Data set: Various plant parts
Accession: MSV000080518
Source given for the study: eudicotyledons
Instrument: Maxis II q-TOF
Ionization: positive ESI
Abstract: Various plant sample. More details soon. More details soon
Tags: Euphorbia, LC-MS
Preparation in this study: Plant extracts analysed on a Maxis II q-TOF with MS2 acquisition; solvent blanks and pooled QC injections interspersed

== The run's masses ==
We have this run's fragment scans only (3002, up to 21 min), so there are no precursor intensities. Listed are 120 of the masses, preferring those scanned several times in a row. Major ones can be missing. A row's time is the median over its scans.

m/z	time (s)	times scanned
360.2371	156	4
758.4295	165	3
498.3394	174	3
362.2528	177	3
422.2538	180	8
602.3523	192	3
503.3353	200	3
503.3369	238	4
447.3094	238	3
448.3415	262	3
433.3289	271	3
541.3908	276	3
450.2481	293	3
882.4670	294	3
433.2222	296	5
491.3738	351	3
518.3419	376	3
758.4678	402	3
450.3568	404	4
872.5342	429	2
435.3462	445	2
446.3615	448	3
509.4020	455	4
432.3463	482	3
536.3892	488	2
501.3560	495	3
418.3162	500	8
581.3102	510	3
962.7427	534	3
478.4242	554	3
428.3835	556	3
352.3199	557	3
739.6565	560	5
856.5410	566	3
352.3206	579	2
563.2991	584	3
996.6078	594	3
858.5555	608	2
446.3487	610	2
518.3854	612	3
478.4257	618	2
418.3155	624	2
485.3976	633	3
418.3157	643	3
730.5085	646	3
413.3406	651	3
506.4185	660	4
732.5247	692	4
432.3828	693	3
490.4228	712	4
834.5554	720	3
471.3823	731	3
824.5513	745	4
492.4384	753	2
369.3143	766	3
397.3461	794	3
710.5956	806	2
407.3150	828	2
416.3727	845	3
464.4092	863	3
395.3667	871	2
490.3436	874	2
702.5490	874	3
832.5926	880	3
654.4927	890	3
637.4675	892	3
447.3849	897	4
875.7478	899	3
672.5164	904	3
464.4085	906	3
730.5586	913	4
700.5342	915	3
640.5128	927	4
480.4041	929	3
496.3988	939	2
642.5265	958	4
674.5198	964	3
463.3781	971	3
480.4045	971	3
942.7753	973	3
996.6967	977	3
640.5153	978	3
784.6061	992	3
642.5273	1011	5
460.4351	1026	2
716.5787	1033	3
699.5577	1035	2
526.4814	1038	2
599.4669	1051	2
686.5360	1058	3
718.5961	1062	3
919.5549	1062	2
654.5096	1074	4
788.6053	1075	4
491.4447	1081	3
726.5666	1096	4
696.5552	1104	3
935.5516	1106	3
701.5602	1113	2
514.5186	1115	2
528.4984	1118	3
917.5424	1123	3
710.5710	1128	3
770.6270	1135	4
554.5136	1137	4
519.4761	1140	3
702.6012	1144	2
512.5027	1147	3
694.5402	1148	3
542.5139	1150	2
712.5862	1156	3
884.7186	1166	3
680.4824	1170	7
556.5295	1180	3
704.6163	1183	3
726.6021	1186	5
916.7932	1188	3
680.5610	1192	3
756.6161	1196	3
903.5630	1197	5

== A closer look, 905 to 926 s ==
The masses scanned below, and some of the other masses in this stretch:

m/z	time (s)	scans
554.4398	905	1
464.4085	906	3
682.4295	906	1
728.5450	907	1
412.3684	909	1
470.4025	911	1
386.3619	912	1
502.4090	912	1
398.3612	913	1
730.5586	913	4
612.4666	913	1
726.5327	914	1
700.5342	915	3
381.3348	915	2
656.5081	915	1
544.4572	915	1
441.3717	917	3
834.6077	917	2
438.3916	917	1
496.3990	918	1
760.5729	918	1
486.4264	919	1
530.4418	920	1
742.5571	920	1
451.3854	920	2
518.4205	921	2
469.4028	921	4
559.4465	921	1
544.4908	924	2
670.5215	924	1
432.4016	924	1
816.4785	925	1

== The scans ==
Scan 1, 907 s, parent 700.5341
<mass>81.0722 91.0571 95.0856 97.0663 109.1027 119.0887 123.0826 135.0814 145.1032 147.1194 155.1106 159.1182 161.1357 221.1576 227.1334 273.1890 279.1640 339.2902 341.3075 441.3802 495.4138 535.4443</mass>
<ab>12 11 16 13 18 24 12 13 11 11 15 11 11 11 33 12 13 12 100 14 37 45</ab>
Fragments with one fitting formula: 109.1027 C8H13+, 97.0663 C6H9O+. No formula scored well. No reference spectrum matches.

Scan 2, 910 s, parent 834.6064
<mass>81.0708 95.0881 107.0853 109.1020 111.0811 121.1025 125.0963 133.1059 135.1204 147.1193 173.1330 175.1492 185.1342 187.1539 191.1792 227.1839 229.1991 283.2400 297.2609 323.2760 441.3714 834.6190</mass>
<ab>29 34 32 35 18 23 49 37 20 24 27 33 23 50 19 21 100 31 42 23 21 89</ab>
Fragments with one fitting formula: 109.1020 C8H13+, 81.0708 C6H9+. No formula scored well. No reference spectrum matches.

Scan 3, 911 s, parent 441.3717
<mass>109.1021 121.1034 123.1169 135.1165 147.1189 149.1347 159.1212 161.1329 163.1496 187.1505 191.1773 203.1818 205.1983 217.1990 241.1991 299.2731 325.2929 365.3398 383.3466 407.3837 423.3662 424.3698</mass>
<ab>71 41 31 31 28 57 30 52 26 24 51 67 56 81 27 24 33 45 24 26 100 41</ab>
Precursor loses H2S to 407.3837. Fragments with one fitting formula: 109.1021 C8H13+. No formula scored well. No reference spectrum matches.

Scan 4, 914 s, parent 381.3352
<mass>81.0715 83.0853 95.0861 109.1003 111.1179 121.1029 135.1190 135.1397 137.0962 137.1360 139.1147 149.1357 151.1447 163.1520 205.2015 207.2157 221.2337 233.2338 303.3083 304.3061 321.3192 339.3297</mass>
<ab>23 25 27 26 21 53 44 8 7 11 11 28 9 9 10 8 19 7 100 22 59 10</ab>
Fragments with one fitting formula: 111.1179 C8H15+, 95.0861 C7H11+, 83.0853 C6H11+, 81.0715 C6H9+. No formula scored well. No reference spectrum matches.

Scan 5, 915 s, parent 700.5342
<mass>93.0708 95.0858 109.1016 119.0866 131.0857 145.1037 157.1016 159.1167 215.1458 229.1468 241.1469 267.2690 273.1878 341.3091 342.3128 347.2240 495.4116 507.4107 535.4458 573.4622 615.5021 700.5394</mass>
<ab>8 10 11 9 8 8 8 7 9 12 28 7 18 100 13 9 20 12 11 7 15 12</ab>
Tentative composition C39H74NO9+. Estimated probability 0.56.
Peaks:
  93.0708 C7H9+
  95.0858 C7H11+
  109.1016 C8H13+
  119.0866 C9H11+
  131.0857 C10H11+
  157.1016 C12H13+
  267.2690 C18H35O+
  535.4458 C37H59O2+
  700.5394 C39H74NO9+ (precursor)

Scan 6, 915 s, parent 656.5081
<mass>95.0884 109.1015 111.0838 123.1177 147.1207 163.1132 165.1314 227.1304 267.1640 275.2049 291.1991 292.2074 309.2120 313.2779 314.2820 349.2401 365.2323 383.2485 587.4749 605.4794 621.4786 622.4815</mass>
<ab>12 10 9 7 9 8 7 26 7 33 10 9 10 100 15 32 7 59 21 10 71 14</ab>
The ion is C37H70NO8+. Estimated probability 0.91.
Peaks:
  109.1015 C8H13+
  163.1132 C11H15O+
  292.2074 C21H26N+
  621.4786 C37H65O7+

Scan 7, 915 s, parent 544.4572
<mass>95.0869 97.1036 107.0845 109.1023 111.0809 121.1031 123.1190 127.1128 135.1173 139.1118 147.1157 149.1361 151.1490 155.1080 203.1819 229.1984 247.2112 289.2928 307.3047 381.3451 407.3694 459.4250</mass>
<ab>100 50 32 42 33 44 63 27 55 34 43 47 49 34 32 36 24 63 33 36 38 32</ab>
Fragments with one fitting formula: 155.1080 C9H15O2+, 151.1490 C11H19+, 109.1023 C8H13+, 95.0869 C7H11+. No formula scored well. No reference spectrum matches.

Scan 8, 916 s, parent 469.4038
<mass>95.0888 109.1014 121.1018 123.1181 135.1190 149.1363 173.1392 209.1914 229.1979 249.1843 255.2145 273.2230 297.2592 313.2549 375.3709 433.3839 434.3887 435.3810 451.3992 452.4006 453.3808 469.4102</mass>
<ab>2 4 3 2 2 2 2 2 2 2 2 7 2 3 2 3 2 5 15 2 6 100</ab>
Precursor loses 2 H2O to 433.3839. No formula scored well. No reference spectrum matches.

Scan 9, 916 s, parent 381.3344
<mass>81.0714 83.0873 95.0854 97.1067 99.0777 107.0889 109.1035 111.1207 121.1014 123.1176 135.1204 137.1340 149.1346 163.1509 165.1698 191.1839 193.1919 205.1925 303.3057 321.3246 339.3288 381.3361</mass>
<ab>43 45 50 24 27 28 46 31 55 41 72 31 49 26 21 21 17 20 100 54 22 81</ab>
Fragments with one fitting formula: 137.1340 C10H17+, 83.0873 C6H11+, 81.0714 C6H9+. No formula scored well. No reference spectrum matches.

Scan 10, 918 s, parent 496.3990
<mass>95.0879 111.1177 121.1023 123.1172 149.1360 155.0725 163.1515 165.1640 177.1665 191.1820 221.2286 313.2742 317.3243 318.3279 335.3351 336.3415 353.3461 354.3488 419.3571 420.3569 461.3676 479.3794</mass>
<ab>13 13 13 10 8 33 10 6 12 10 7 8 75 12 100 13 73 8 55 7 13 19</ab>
Tentative composition C29H54NO5+. A better scan would help confirm this.

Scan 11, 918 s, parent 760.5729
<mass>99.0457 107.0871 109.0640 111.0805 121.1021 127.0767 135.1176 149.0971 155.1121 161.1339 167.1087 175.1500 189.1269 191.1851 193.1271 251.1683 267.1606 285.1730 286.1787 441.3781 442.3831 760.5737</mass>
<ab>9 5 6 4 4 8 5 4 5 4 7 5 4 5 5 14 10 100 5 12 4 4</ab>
Fragments with one fitting formula: 127.0767 C7H11O2+, 99.0457 C5H7O2+. No formula scored well. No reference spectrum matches.

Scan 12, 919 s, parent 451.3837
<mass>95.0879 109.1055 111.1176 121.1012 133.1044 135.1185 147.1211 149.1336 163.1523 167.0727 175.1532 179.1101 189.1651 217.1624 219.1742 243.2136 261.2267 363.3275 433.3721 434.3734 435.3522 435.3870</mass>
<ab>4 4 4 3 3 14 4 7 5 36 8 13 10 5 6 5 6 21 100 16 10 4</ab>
Precursor loses H2O to 433.3721. No formula scored well. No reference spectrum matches.

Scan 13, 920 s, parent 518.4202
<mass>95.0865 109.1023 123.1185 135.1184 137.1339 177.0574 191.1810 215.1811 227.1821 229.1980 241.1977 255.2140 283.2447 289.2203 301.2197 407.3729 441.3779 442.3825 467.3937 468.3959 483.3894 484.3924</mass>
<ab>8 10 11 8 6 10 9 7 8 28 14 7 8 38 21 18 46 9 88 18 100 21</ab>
The ion is C32H56NO4+.

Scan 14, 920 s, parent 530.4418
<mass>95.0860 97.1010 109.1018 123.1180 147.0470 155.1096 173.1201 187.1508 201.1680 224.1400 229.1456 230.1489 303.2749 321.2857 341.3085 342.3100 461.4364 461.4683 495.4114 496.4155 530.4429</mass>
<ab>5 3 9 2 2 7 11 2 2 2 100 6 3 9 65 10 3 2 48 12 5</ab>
The ion is C30H60NO6+.

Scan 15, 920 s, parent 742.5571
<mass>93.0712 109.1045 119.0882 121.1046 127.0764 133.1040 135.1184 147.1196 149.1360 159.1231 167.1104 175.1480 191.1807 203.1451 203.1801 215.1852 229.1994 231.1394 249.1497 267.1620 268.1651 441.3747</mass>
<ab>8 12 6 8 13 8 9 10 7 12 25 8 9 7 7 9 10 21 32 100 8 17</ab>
Fragments with one fitting formula: 93.0712 C7H9+. No formula scored well. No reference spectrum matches.

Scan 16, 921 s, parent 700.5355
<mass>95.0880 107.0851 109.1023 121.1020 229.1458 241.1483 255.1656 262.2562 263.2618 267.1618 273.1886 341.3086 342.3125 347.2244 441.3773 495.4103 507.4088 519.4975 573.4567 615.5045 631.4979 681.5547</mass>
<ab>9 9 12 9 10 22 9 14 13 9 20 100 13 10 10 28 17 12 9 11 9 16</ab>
Fragments with one fitting formula: 109.1023 C8H13+. No formula scored well. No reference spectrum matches.

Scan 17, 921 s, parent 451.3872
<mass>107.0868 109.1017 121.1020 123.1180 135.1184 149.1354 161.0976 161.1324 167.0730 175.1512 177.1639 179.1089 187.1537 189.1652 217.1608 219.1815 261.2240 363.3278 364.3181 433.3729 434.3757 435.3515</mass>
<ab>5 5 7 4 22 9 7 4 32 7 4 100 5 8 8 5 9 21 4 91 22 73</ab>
Precursor loses H2O to 433.3729. No formula scored well. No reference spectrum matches.

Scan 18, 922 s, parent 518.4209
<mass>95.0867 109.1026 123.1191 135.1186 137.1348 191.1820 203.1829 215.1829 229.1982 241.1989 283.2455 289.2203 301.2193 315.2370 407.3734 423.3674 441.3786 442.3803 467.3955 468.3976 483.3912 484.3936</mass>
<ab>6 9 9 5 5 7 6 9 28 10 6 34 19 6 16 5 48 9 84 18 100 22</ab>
The ion is C32H56NO4+. A better scan would help confirm this.

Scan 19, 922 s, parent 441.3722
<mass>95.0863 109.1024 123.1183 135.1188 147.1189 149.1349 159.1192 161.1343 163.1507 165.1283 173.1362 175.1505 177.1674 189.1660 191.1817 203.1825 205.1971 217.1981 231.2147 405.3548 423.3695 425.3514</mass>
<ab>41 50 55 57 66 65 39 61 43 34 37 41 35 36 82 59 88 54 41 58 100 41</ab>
Fragments with one fitting formula: 109.1024 C8H13+, 95.0863 C7H11+. No formula scored well. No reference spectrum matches.

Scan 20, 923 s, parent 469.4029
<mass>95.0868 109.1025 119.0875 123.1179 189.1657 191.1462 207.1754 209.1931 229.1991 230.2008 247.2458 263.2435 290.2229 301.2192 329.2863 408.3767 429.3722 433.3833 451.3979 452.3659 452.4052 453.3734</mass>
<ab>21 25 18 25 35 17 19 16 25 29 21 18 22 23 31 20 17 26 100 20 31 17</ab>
Precursor loses 2 H2O to 433.3833. Fragments with one fitting formula: 109.1025 C8H13+, 95.0868 C7H11+. No formula scored well. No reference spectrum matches.

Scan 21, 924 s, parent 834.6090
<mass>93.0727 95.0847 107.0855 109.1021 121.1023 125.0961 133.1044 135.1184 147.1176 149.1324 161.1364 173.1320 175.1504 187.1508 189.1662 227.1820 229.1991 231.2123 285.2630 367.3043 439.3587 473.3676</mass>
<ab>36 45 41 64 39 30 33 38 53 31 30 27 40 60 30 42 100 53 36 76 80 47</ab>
Fragments with one fitting formula: 109.1021 C8H13+. No formula scored well. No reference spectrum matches.

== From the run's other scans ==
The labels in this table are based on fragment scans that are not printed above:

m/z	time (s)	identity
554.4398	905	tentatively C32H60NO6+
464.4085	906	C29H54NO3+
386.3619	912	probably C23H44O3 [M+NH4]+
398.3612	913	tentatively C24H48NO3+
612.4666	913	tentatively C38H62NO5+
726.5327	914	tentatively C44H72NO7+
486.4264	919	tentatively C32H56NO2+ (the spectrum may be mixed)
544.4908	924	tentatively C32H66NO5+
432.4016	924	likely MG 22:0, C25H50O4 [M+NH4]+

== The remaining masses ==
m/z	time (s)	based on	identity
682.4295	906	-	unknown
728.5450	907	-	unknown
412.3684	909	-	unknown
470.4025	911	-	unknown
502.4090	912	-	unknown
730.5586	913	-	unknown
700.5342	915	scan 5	tentatively C39H74NO9+
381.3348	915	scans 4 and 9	unknown
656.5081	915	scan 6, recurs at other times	C37H70NO8+ (perhaps background, or a peak's tail)
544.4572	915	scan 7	unknown
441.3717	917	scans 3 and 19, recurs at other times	unknown (perhaps background, or a peak's tail)
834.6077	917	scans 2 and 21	unknown
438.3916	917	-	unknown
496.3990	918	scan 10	tentatively C29H54NO5+
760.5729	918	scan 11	unknown
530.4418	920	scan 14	probably C30H60NO6+
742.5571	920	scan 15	unknown
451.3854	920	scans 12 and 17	unknown
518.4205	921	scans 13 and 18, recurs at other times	probably C32H56NO4+ (perhaps background, or a peak's tail)
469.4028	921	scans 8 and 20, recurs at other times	unknown (perhaps background, or a peak's tail)
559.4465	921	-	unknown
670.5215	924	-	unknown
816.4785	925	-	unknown